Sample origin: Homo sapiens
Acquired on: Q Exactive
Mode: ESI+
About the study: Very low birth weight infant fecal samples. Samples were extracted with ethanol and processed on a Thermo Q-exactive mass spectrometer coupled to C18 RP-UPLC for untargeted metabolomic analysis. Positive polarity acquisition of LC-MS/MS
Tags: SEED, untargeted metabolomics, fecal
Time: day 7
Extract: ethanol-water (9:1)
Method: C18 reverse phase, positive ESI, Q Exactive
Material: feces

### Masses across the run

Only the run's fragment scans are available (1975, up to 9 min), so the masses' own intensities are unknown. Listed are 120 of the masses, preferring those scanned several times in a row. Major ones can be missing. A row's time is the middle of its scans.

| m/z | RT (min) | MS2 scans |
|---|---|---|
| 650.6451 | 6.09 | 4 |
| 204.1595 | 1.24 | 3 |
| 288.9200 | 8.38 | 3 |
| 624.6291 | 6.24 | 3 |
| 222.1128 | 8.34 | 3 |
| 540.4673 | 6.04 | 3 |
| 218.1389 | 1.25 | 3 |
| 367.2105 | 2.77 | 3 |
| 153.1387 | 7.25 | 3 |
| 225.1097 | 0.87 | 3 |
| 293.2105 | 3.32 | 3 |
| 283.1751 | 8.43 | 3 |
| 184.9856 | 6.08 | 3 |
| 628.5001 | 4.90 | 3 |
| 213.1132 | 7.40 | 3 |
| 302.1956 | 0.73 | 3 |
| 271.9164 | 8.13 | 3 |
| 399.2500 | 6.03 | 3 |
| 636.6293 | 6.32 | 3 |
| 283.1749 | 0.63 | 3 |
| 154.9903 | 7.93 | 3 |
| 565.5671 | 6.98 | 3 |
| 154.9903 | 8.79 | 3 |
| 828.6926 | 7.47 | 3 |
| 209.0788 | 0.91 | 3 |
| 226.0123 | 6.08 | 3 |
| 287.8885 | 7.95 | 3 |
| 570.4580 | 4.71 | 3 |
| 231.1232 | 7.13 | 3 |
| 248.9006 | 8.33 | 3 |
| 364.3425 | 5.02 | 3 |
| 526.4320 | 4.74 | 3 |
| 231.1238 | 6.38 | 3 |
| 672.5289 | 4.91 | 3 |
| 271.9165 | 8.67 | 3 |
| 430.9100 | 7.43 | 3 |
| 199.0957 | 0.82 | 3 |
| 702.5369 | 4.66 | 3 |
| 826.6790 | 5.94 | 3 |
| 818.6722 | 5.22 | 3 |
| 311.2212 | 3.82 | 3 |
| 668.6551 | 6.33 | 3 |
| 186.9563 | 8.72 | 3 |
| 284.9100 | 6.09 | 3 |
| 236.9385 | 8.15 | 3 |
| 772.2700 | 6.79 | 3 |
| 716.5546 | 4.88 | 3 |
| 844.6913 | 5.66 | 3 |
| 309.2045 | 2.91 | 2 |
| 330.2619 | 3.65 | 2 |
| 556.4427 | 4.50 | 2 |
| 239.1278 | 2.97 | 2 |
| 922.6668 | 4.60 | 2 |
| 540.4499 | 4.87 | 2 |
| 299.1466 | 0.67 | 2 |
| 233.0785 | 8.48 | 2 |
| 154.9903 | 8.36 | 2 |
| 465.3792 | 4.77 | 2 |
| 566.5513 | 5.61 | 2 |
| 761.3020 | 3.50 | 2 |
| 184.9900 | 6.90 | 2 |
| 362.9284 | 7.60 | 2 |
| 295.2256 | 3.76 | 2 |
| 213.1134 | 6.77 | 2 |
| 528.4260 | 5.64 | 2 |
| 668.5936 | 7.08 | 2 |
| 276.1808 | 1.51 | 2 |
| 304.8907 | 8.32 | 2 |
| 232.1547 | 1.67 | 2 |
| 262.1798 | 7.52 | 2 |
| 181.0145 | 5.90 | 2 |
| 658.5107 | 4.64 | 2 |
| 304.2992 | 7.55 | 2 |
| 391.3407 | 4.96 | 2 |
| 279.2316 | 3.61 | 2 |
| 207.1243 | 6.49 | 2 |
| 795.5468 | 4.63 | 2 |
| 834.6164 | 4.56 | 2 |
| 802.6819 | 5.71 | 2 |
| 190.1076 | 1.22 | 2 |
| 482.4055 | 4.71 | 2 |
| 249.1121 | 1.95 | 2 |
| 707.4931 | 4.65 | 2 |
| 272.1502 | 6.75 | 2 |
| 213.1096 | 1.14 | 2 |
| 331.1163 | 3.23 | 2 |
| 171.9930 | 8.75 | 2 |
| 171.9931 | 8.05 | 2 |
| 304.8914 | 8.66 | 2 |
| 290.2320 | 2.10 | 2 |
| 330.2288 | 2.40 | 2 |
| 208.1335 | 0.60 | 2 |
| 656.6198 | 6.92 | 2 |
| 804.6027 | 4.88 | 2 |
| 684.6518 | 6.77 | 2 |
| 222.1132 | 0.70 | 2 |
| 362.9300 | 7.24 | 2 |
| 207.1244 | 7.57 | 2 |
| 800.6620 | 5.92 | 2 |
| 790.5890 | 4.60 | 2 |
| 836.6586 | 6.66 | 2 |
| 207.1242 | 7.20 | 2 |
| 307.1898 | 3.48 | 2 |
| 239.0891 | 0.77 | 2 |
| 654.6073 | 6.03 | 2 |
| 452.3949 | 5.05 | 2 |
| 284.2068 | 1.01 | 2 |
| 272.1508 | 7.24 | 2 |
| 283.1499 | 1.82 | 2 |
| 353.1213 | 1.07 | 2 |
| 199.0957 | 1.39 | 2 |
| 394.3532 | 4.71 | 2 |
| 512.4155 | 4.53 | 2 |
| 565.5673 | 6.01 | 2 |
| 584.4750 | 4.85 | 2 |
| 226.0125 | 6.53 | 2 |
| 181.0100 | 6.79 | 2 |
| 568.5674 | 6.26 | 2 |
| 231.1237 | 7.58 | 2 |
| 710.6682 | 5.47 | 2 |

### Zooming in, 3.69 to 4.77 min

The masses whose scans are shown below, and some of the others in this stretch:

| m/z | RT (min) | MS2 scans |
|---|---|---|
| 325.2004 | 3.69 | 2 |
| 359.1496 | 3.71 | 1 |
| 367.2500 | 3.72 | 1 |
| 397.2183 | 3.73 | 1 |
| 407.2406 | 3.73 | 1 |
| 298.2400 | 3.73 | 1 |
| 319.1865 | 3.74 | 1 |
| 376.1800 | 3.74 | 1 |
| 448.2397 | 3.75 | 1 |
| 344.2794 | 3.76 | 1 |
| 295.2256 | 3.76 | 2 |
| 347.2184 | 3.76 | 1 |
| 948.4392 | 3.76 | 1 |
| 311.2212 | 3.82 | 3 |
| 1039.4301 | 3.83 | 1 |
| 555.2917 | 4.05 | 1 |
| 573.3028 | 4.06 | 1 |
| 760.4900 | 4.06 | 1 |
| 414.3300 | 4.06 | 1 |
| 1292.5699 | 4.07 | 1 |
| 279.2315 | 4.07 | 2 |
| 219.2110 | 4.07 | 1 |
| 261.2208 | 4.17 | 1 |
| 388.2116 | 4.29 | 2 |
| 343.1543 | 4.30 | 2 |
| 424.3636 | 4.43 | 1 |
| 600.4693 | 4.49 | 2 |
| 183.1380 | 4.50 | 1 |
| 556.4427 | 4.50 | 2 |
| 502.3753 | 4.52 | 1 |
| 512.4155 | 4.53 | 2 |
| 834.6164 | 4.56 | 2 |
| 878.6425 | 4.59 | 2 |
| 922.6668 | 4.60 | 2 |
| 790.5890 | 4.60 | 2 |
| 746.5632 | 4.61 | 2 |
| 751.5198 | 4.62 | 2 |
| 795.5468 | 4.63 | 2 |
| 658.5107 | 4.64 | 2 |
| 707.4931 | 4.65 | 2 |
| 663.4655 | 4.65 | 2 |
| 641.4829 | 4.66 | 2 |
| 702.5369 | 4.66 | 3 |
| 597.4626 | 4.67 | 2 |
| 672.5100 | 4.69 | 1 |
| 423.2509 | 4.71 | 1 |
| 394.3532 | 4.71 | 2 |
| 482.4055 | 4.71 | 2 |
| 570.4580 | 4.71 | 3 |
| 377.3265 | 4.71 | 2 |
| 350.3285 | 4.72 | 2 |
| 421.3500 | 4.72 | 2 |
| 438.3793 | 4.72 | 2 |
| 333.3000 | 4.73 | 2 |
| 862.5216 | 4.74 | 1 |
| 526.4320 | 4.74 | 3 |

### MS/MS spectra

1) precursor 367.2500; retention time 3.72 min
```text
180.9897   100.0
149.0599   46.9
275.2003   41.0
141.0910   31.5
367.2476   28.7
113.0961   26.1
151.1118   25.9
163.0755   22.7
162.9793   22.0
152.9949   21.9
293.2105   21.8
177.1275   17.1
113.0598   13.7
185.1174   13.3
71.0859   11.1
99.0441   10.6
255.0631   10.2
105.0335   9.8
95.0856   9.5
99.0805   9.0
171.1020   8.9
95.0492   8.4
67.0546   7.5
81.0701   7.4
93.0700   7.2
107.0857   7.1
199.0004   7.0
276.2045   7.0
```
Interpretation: Likely formula C21H34O5 ([M+H]+, ion C21H35O5+). This scan alone may not settle the call. Confidence 0.74.
Annotated peaks:
  m/z 367.2476 precursor
  m/z 293.2105 C18H29O3+
  m/z 275.2003 C18H27O2+
  m/z 185.1174 C10H17O3+
  m/z 177.1275 C12H17O+
  m/z 171.1020 C9H15O3+
  m/z 163.0755 C10H11O2+
  m/z 151.1118 C10H15O+
  m/z 149.0599 C9H9O2+
  m/z 141.0910 C8H13O2+
  m/z 113.0961 C7H13O+
  m/z 113.0598 C6H9O2+
  m/z 107.0857 C8H11+
  m/z 105.0335 C7H5O+
  m/z 99.0805 C6H11O+
  m/z 99.0441 C5H7O2+
  m/z 95.0856 C7H11+
  m/z 95.0492 C6H7O+
  m/z 93.0700 C7H9+
  m/z 81.0701 C6H9+
  m/z 71.0859 C5H11+
  m/z 67.0546 C5H7+

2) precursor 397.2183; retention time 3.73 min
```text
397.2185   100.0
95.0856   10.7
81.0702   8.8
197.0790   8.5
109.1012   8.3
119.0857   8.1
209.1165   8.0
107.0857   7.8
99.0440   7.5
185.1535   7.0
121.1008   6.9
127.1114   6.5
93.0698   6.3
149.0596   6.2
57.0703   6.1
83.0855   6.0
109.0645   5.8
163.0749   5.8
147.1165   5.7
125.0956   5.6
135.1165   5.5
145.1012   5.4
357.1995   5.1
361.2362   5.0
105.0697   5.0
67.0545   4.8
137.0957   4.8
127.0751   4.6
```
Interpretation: Small ions: 147.1165 C11H15+, 145.1012 C11H13+, 135.1165 C10H15+, 121.1008 C9H13+, 119.0857 C9H11+, 109.1012 C8H13+, 107.0857 C8H11+, 105.0697 C8H9+, 95.0856 C7H11+, 93.0698 C7H9+, 83.0855 C6H11+, 81.0702 C6H9+, 67.0545 C5H7+, 57.0703 C4H9+. No formula scored well. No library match.

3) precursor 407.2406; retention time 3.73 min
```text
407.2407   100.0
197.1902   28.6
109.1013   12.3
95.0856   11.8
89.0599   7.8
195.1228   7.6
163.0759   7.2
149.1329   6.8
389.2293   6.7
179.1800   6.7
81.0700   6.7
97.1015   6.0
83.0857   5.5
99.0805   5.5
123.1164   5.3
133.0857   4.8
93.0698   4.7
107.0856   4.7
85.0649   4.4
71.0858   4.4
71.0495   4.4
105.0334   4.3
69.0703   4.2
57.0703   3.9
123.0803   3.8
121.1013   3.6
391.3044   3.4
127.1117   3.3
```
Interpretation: Tentative composition C21H36NaO6+. Confidence 0.64.
Annotated peaks:
  m/z 407.2407 precursor
  m/z 389.2293 C21H34NaO5+
  m/z 197.1902 C13H25O+
  m/z 195.1228 C8H19O5+
  m/z 179.1800 C13H23+
  m/z 163.0759 C10H11O2+
  m/z 149.1329 C11H17+
  m/z 127.1117 C8H15O+
  m/z 123.1164 C9H15+
  m/z 123.0803 C8H11O+
  m/z 121.1013 C9H13+
  m/z 109.1013 C8H13+
  m/z 107.0856 C8H11+
  m/z 105.0334 C7H5O+
  m/z 99.0805 C6H11O+
  m/z 97.1015 C7H13+
  m/z 95.0856 C7H11+
  m/z 93.0698 C7H9+
  m/z 85.0649 C5H9O+
  m/z 83.0857 C6H11+
  m/z 81.0700 C6H9+
  m/z 71.0858 C5H11+
  m/z 71.0495 C4H7O+
  m/z 69.0703 C5H9+
  m/z 57.0703 C4H9+

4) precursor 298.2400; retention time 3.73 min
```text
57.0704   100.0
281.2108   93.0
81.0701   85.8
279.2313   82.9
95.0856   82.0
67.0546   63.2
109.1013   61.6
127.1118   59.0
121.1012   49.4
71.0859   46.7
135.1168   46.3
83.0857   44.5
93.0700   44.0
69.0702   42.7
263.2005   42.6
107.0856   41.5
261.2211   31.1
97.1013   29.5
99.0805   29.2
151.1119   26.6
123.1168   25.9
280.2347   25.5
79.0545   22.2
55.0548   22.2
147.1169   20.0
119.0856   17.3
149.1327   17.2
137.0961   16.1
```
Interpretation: Small ions: 97.1013 C7H13+, 95.0856 C7H11+, 93.0700 C7H9+, 83.0857 C6H11+, 81.0701 C6H9+, 79.0545 C6H7+, 71.0859 C5H11+, 69.0702 C5H9+, 67.0546 C5H7+, 57.0704 C4H9+, 55.0548 C4H7+. No formula scored well. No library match.

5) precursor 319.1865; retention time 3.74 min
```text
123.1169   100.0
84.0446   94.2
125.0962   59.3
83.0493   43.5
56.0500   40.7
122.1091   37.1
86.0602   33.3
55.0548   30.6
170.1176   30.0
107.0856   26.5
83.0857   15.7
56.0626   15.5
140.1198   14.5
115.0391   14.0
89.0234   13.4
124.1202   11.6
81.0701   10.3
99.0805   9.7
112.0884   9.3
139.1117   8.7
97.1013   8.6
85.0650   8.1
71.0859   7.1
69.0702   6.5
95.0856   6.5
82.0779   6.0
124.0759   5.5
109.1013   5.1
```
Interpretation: Likely formula C14H23NO6 ([M+NH4]+, ion C14H27N2O6+). Another ion of the same compound would help confirm this. Confidence 0.83.
Annotated peaks:
  m/z 170.1176 C9H16NO2+
  m/z 139.1117 C9H15O+
  m/z 125.0962 C8H13O+
  m/z 124.0759 C7H10NO+
  m/z 123.1169 C9H15+
  m/z 115.0391 C5H7O3+
  m/z 109.1013 C8H13+
  m/z 107.0856 C8H11+
  m/z 99.0805 C6H11O+
  m/z 97.1013 C7H13+
  m/z 95.0856 C7H11+
  m/z 89.0234 C3H5O3+
  m/z 86.0602 C4H8NO+
  m/z 85.0650 C5H9O+
  m/z 84.0446 C4H6NO+
  m/z 83.0857 C6H11+
  m/z 83.0493 C5H7O+
  m/z 81.0701 C6H9+
  m/z 71.0859 C5H11+
  m/z 69.0702 C5H9+
  m/z 56.0500 C3H6N+
  m/z 55.0548 C4H7+

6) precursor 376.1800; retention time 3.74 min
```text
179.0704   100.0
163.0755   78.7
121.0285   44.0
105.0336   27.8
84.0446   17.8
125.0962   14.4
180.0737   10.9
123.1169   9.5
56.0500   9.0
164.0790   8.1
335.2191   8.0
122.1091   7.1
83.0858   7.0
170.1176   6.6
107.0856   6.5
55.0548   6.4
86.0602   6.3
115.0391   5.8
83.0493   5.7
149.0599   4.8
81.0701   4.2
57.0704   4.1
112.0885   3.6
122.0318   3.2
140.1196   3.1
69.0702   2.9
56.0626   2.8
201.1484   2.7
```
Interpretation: Small ions: 123.1169 C9H15+, 115.0391 C5H7O3+, 107.0856 C8H11+, 86.0602 C4H8NO+, 84.0446 C4H6NO+, 83.0858 C6H11+, 83.0493 C5H7O+, 56.0500 C3H6N+, 55.0548 C4H7+. Commonly read as 84.0446 (glutamate or glutamine fragment), though other structures fit. No formula scored well. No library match.

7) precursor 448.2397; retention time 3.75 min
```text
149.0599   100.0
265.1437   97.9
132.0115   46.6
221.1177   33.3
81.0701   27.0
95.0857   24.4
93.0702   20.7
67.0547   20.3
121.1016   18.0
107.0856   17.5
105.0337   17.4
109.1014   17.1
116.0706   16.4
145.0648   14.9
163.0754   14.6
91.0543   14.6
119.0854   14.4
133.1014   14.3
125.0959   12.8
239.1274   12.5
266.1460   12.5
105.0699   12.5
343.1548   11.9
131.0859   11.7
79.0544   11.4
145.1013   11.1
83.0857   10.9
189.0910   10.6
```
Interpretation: Small ions: 145.1013 C11H13+, 133.1014 C10H13+, 131.0859 C10H11+, 121.1016 C9H13+, 119.0854 C9H11+, 116.0706 C5H10NO2+, 109.1014 C8H13+, 107.0856 C8H11+, 105.0699 C8H9+, 95.0857 C7H11+, 93.0702 C7H9+, 91.0543 C7H7+, 83.0857 C6H11+, 81.0701 C6H9+, 79.0544 C6H7+, 67.0547 C5H7+. No formula scored well. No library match.

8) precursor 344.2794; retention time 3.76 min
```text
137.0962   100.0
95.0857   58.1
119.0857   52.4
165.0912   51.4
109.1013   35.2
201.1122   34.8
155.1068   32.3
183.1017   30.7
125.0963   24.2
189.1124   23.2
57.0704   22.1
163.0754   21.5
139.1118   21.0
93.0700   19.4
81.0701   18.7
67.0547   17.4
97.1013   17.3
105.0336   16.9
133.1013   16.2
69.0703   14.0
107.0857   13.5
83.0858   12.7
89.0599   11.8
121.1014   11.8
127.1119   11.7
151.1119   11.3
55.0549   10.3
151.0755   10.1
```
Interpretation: Tentative composition C19H38NO4+. Confidence 0.60.
Annotated peaks:
  m/z 201.1122 C10H17O4+
  m/z 189.1124 C9H17O4+
  m/z 183.1017 C10H15O3+
  m/z 165.0912 C10H13O2+
  m/z 163.0754 C10H11O2+
  m/z 155.1068 C9H15O2+
  m/z 151.1119 C10H15O+
  m/z 151.0755 C9H11O2+
  m/z 139.1118 C9H15O+
  m/z 137.0962 C9H13O+
  m/z 133.1013 C10H13+
  m/z 127.1119 C8H15O+
  m/z 125.0963 C8H13O+
  m/z 121.1014 C9H13+
  m/z 119.0857 C9H11+
  m/z 109.1013 C8H13+
  m/z 107.0857 C8H11+
  m/z 105.0336 C7H5O+
  m/z 97.1013 C7H13+
  m/z 95.0857 C7H11+
  m/z 93.0700 C7H9+
  m/z 83.0858 C6H11+
  m/z 81.0701 C6H9+
  m/z 69.0703 C5H9+
  m/z 67.0547 C5H7+
  m/z 57.0704 C4H9+
  m/z 55.0549 C4H7+

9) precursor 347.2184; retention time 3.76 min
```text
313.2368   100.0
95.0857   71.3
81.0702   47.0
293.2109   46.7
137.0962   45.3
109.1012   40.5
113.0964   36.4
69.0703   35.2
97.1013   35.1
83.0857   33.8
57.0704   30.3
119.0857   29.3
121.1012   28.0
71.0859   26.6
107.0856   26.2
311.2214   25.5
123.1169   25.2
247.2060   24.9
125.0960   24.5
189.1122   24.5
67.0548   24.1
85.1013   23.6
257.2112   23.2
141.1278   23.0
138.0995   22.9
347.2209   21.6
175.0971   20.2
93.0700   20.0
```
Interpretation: Likely formula C19H32O4 ([M+Na]+, ion C19H32NaO4+). This scan alone may not settle the call. Confidence 0.74.
Annotated peaks:
  m/z 347.2209 precursor
  m/z 293.2109 C18H29O3+
  m/z 257.2112 C15H29O3+
  m/z 247.2060 C17H27O+
  m/z 189.1122 C9H17O4+
  m/z 175.0971 C8H15O4+
  m/z 141.1278 C9H17O+
  m/z 137.0962 C9H13O+
  m/z 125.0960 C8H13O+
  m/z 123.1169 C9H15+
  m/z 121.1012 C9H13+
  m/z 119.0857 C9H11+
  m/z 113.0964 C7H13O+
  m/z 109.1012 C8H13+
  m/z 107.0856 C8H11+
  m/z 97.1013 C7H13+
  m/z 95.0857 C7H11+
  m/z 93.0700 C7H9+
  m/z 85.1013 C6H13+
  m/z 83.0857 C6H11+
  m/z 81.0702 C6H9+
  m/z 71.0859 C5H11+
  m/z 69.0703 C5H9+
  m/z 67.0548 C5H7+
  m/z 57.0704 C4H9+

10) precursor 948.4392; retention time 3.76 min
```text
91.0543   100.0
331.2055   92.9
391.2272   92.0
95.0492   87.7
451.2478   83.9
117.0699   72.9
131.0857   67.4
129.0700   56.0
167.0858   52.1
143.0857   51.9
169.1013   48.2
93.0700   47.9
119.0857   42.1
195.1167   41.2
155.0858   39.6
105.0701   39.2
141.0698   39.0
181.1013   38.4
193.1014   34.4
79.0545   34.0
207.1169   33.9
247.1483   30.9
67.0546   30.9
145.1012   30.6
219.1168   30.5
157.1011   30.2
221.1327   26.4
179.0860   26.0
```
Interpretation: Small ions: 169.1013 C13H13+, 157.1011 C12H13+, 155.0858 C12H11+, 145.1012 C11H13+, 143.0857 C11H11+, 141.0698 C11H9+, 131.0857 C10H11+, 129.0700 C10H9+, 119.0857 C9H11+, 117.0699 C9H9+, 105.0701 C8H9+, 93.0700 C7H9+, 91.0543 C7H7+, 79.0545 C6H7+, 67.0546 C5H7+. Commonly read as 91.0543 (benzyl or tropylium), though other structures fit. No formula scored well. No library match.

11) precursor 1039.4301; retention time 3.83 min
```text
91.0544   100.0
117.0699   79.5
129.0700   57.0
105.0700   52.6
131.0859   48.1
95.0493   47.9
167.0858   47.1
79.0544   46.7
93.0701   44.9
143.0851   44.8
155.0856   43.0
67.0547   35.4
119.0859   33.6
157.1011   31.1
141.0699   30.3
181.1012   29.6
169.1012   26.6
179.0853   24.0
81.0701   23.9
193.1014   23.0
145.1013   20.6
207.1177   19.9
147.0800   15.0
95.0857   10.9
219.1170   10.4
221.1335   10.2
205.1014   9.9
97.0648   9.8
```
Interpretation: Small ions: 169.1012 C13H13+, 157.1011 C12H13+, 155.0856 C12H11+, 145.1013 C11H13+, 143.0851 C11H11+, 141.0699 C11H9+, 131.0859 C10H11+, 129.0700 C10H9+, 119.0859 C9H11+, 117.0699 C9H9+, 105.0700 C8H9+, 95.0857 C7H11+, 93.0701 C7H9+, 91.0544 C7H7+, 81.0701 C6H9+, 79.0544 C6H7+, 67.0547 C5H7+. Commonly read as 91.0544 (benzyl or tropylium), though other structures fit. No formula scored well. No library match.

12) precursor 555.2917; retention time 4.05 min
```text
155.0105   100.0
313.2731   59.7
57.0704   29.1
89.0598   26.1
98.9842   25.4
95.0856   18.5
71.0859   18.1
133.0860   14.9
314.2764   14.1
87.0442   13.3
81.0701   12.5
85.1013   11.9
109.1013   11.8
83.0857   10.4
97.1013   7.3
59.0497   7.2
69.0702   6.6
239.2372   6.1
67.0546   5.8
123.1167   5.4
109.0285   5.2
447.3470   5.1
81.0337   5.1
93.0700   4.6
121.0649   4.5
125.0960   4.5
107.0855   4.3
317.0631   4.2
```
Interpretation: Likely the lipid LPI 16:0 (C25H49O12P, [M+H-H2O]+). Confidence 0.80.
Annotated peaks:
  m/z 317.0631 C9H18O10P+
  m/z 313.2731 C19H37O3+
  m/z 239.2372 C16H31O+
  m/z 155.0105 C3H8O5P+
  m/z 133.0860 C6H13O3+
  m/z 125.0960 C8H13O+
  m/z 123.1167 C9H15+
  m/z 121.0649 C8H9O+
  m/z 109.1013 C8H13+
  m/z 109.0285 C6H5O2+
  m/z 107.0855 C8H11+
  m/z 98.9842 H4O4P+
  m/z 97.1013 C7H13+
  m/z 95.0856 C7H11+
  m/z 93.0700 C7H9+
  m/z 89.0598 C4H9O2+
  m/z 87.0442 C4H7O2+
  m/z 85.1013 C6H13+
  m/z 83.0857 C6H11+
  m/z 81.0701 C6H9+
  m/z 81.0337 C5H5O+
  m/z 71.0859 C5H11+
  m/z 69.0702 C5H9+
  m/z 67.0546 C5H7+
  m/z 59.0497 C3H7O+
  m/z 57.0704 C4H9+

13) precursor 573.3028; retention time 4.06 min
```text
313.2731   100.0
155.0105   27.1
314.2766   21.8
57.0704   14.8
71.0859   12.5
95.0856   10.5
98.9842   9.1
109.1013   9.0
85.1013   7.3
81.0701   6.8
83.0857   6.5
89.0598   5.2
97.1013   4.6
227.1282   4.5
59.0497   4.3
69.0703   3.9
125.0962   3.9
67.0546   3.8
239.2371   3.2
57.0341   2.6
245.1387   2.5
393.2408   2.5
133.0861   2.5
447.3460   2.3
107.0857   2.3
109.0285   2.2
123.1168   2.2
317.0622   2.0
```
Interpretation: Appears at about the same time as scan 12, and the two masses fit one molecule, C25H49O12P, as [M+H-H2O]+ there and [M+H]+ here. Likely the lipid LPI 16:0 (C25H49O12P, [M+H]+). Confidence 0.77.
Annotated peaks:
  m/z 313.2731 C19H37O3+
  m/z 227.1282 C12H19O4+
  m/z 155.0105 C3H8O5P+
  m/z 109.1013 C8H13+
  m/z 98.9842 H4O4P+
  m/z 97.1013 C7H13+
  m/z 95.0856 C7H11+
  m/z 89.0598 C4H9O2+
  m/z 85.1013 C6H13+
  m/z 83.0857 C6H11+
  m/z 81.0701 C6H9+
  m/z 71.0859 C5H11+
  m/z 59.0497 C3H7O+
  m/z 57.0704 C4H9+

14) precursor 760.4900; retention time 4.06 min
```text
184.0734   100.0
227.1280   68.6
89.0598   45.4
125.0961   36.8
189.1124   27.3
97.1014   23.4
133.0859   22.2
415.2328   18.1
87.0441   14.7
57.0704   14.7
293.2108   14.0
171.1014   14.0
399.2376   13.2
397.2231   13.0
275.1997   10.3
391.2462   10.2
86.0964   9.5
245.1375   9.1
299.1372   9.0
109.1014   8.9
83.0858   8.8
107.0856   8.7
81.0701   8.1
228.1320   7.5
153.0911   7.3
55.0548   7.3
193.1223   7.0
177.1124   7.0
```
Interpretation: The ion is best explained as C43H71NO8P+.
Annotated peaks:
  m/z 391.2462 C23H35O5+
  m/z 293.2108 C18H29O3+
  m/z 275.1997 C18H27O2+
  m/z 245.1375 C12H21O5+
  m/z 227.1280 C12H19O4+
  m/z 193.1223 C12H17O2+
  m/z 189.1124 C9H17O4+
  m/z 184.0734 C5H15NO4P+
  m/z 171.1014 C9H15O3+
  m/z 153.0911 C9H13O2+
  m/z 125.0961 C8H13O+
  m/z 109.1014 C8H13+
  m/z 107.0856 C8H11+
  m/z 97.1014 C7H13+
  m/z 87.0441 C4H7O2+
  m/z 86.0964 C5H12N+
  m/z 83.0858 C6H11+
  m/z 81.0701 C6H9+
  m/z 57.0704 C4H9+
  m/z 55.0548 C4H7+

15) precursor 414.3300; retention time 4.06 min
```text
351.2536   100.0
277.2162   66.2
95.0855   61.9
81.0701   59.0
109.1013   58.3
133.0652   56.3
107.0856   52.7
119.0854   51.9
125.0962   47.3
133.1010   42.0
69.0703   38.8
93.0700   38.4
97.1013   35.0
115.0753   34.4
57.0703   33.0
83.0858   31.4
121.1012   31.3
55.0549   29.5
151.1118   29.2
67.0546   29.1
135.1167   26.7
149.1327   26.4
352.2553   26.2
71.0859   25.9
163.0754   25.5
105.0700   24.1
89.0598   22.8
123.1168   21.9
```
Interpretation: Small ions: 149.1327 C11H17+, 135.1167 C10H15+, 133.1010 C10H13+, 123.1168 C9H15+, 121.1012 C9H13+, 119.0854 C9H11+, 109.1013 C8H13+, 107.0856 C8H11+, 105.0700 C8H9+, 97.1013 C7H13+, 95.0855 C7H11+, 93.0700 C7H9+, 89.0598 C4H9O2+, 83.0858 C6H11+, 81.0701 C6H9+, 71.0859 C5H11+, 69.0703 C5H9+, 67.0546 C5H7+, 57.0703 C4H9+, 55.0549 C4H7+. Commonly read as 89.0598 (polyethylene glycol unit), though other structures fit. No formula scored well. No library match.

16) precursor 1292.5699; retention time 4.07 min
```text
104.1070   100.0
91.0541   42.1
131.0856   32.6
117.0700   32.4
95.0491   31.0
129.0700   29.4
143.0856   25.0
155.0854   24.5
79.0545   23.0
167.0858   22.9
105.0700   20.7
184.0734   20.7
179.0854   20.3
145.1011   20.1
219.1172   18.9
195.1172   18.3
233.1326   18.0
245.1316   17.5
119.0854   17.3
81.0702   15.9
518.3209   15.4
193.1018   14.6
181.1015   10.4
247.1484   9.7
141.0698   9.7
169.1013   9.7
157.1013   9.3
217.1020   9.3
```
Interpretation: Small ions: 169.1013 C13H13+, 157.1013 C12H13+, 155.0854 C12H11+, 145.1011 C11H13+, 143.0856 C11H11+, 141.0698 C11H9+, 131.0856 C10H11+, 129.0700 C10H9+, 119.0854 C9H11+, 117.0700 C9H9+, 105.0700 C8H9+, 104.1070 C5H14NO+, 91.0541 C7H7+, 81.0702 C6H9+, 79.0545 C6H7+. Commonly read as 104.1070 (choline), 91.0541 (benzyl or tropylium), though other structures fit. No formula scored well. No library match.

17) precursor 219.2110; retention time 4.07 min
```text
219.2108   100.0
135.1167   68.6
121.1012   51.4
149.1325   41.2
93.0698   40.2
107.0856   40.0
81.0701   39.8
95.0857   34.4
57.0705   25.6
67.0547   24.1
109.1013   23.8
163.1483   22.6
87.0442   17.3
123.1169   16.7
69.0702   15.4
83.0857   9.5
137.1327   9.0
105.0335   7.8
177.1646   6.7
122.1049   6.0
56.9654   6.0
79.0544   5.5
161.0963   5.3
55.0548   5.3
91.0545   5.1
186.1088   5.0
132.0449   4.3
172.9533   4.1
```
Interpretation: The ion is C16H27+. Confidence 1.00.
Annotated peaks:
  m/z 219.2108 precursor
  m/z 177.1646 C13H21+
  m/z 163.1483 C12H19+
  m/z 149.1325 C11H17+
  m/z 137.1327 C10H17+
  m/z 135.1167 C10H15+
  m/z 123.1169 C9H15+
  m/z 121.1012 C9H13+
  m/z 109.1013 C8H13+
  m/z 107.0856 C8H11+
  m/z 95.0857 C7H11+
  m/z 93.0698 C7H9+
  m/z 91.0545 C7H7+
  m/z 83.0857 C6H11+
  m/z 81.0701 C6H9+
  m/z 79.0544 C6H7+
  m/z 69.0702 C5H9+
  m/z 67.0547 C5H7+
  m/z 57.0705 C4H9+
  m/z 55.0548 C4H7+

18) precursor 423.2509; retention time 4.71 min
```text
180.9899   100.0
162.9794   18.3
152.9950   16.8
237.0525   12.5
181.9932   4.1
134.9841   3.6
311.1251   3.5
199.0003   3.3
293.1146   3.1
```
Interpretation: [M+H]+ of C20H39O7P; best candidate, uncertain: dibutyl 2-dibutoxyphosphorylbutanedioate, CCCCOC(=O)CC(C(=O)OCCCC)P(=O)(OCCCC)OCCCC. Confidence 0.63.
Structure candidates for C20H39O7P [M+H]+, most likely first:
  dibutyl 2-dibutoxyphosphorylbutanedioate, CCCCOC(=O)CC(C(=O)OCCCC)P(=O)(OCCCC)OCCCC: 0.63
  other: 0.37
Annotated peaks:
  m/z 237.0525 C8H14O6P+
  m/z 180.9899 C4H6O6P+
  m/z 162.9794 C4H4O5P+
  m/z 152.9950 C3H6O5P+

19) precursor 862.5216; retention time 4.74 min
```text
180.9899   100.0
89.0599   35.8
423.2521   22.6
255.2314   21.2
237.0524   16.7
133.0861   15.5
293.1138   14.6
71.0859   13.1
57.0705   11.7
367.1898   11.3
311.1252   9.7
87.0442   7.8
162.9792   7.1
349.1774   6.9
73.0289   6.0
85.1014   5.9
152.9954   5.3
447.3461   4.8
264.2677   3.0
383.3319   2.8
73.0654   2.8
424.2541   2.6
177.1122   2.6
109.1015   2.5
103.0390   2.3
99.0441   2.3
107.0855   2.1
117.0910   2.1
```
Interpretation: Appears at about the same time as scan 18, and the two masses fit one molecule, C20H39O7P, as [M+H]+ there and [2M+NH4]+ here. That would make the ion C40H82NO14P2+.
Annotated peaks:
  m/z 447.3461 C28H47O4+
  m/z 349.1774 C16H30O6P+
  m/z 311.1252 C12H24O7P+
  m/z 293.1138 C12H22O6P+
  m/z 255.2314 C16H31O2+
  m/z 237.0524 C8H14O6P+
  m/z 180.9899 C4H6O6P+
  m/z 162.9792 C4H4O5P+
  m/z 152.9954 C3H6O5P+
  m/z 133.0861 C6H13O3+
  m/z 89.0599 C4H9O2+
  m/z 87.0442 C4H7O2+
  m/z 85.1014 C6H13+
  m/z 73.0289 C3H5O2+
  m/z 71.0859 C5H11+
  m/z 57.0705 C4H9+

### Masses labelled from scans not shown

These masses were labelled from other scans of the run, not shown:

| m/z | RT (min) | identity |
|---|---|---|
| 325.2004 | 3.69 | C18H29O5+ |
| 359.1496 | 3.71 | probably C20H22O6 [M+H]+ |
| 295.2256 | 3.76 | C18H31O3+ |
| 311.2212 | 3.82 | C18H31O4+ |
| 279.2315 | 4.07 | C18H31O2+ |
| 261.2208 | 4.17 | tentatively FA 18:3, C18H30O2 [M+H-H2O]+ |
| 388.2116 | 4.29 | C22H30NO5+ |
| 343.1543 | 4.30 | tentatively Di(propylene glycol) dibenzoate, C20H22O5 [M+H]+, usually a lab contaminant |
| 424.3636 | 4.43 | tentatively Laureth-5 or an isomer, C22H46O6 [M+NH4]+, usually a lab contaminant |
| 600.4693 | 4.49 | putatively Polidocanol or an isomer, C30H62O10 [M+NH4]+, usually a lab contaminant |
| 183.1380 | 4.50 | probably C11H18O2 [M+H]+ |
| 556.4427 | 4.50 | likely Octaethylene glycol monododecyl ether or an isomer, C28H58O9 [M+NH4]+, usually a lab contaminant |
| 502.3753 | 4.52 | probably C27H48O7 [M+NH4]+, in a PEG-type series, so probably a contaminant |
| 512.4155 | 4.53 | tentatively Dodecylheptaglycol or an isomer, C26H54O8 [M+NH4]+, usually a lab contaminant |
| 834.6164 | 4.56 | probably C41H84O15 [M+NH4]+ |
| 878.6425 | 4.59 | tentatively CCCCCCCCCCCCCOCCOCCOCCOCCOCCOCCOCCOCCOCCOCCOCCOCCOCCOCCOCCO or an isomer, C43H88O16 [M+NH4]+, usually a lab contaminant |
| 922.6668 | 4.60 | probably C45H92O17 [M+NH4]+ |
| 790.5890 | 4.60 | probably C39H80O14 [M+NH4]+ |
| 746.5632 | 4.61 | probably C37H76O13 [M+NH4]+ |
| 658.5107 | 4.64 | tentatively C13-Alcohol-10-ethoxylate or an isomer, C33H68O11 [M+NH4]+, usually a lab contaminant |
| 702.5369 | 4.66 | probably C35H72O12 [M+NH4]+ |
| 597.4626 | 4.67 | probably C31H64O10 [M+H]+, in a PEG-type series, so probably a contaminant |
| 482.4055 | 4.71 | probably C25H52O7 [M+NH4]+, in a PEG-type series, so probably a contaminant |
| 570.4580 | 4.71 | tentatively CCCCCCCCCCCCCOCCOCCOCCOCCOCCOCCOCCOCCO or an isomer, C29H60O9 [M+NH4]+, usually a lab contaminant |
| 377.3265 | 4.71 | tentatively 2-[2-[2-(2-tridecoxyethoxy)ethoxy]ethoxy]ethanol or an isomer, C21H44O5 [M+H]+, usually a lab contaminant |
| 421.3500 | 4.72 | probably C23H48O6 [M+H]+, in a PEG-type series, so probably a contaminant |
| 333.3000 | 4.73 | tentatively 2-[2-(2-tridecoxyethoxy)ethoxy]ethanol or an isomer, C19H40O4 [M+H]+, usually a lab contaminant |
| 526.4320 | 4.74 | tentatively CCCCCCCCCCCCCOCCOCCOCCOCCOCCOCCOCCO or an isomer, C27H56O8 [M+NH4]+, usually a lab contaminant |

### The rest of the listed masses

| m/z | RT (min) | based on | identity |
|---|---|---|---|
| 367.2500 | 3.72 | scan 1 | probably C21H34O5 [M+H]+ |
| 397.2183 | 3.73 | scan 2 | unknown |
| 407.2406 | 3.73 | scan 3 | tentatively C21H36NaO6+ |
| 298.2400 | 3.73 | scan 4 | unknown |
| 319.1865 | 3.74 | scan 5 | probably C14H23NO6 [M+NH4]+ |
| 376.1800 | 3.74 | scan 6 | unknown |
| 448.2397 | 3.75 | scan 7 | unknown |
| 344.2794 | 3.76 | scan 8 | tentatively C19H38NO4+ |
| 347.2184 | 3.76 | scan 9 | probably C19H32O4 [M+Na]+ |
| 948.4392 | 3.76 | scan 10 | unknown |
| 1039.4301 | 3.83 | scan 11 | unknown |
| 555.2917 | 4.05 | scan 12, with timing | probably [M+H-H2O]+ of the molecule that gives 573.3028 (likely LPI 16:0) |
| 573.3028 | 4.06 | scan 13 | likely LPI 16:0, C25H49O12P [M+H]+ |
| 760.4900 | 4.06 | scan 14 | C43H71NO8P+ |
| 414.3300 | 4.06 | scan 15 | unknown |
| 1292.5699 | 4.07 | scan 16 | unknown |
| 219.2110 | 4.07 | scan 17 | C16H27+ |
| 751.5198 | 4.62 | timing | probably [M+Na]+ of the molecule that gives 746.5632 (C37H76O13) |
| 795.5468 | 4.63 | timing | probably [M+Na]+ of the molecule that gives 790.5890 (C39H80O14) |
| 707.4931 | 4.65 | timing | probably [M+Na]+ of the molecule that gives 702.5369 (C35H72O12) |
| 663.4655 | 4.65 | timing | probably [M+Na]+ of the molecule that gives 658.5107 (tentatively C13-Alcohol-10-ethoxylate or an isomer), usually a lab contaminant |
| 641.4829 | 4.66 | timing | probably [M+H]+ of the molecule that gives 658.5107 (tentatively C13-Alcohol-10-ethoxylate or an isomer), usually a lab contaminant |
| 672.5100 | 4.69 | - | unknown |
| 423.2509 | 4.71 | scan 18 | tentatively dibutyl 2-dibutoxyphosphorylbutanedioate, C20H39O7P [M+H]+, usually a lab contaminant |
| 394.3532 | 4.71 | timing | probably [M+NH4]+ of the molecule that gives 377.3265 (C21H44O5), usually a lab contaminant |
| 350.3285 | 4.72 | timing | probably [M+NH4]+ of the molecule that gives 333.3000 (tentatively 2-[2-(2-tridecoxyethoxy)ethoxy]ethanol or an isomer), usually a lab contaminant |
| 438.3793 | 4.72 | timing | probably [M+NH4]+ of the molecule that gives 421.3500 (C23H48O6), in a PEG-type series, so probably a contaminant |
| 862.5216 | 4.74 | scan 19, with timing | probably [2M+NH4]+ of the molecule that gives 423.2509 (tentatively dibutyl 2-dibutoxyphosphorylbutanedioate), usually a lab contaminant |

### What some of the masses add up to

- At 4.06 min, 2 masses probably come from one molecule, likely LPI 16:0 (C25H49O12P): 573.3028 [M+H]+ and 555.2917 [M+H-H2O]+.
- At 4.60 min, 2 masses probably come from one molecule, C39H80O14: 790.5890 [M+NH4]+ and 795.5468 [M+Na]+.
- At 4.61 min, 2 masses probably come from one molecule, C37H76O13: 746.5632 [M+NH4]+ and 751.5198 [M+Na]+.
- At 4.64 min, 3 masses probably come from one molecule, tentatively C13-Alcohol-10-ethoxylate or an isomer (C33H68O11), usually a lab contaminant: 658.5107 [M+NH4]+, 641.4829 [M+H]+ and 663.4655 [M+Na]+.
- At 4.66 min, 2 masses probably come from one molecule, C35H72O12: 702.5369 [M+NH4]+ and 707.4931 [M+Na]+.
- At 4.71 min, 2 masses probably come from one molecule, tentatively dibutyl 2-dibutoxyphosphorylbutanedioate (C20H39O7P), usually a lab contaminant: 423.2509 [M+H]+ and 862.5216 [2M+NH4]+.
- At 4.71 min, 2 masses probably come from one molecule, tentatively 2-[2-[2-(2-tridecoxyethoxy)ethoxy]ethoxy]ethanol or an isomer (C21H44O5), usually a lab contaminant: 377.3265 [M+H]+ and 394.3532 [M+NH4]+.
- At 4.72 min, 2 masses probably come from one molecule, C23H48O6, in a PEG-type series, so probably a contaminant: 421.3500 [M+H]+ and 438.3793 [M+NH4]+.
- At 4.73 min, 2 masses probably come from one molecule, tentatively 2-[2-(2-tridecoxyethoxy)ethoxy]ethanol or an isomer (C19H40O4), usually a lab contaminant: 333.3000 [M+H]+ and 350.3285 [M+NH4]+.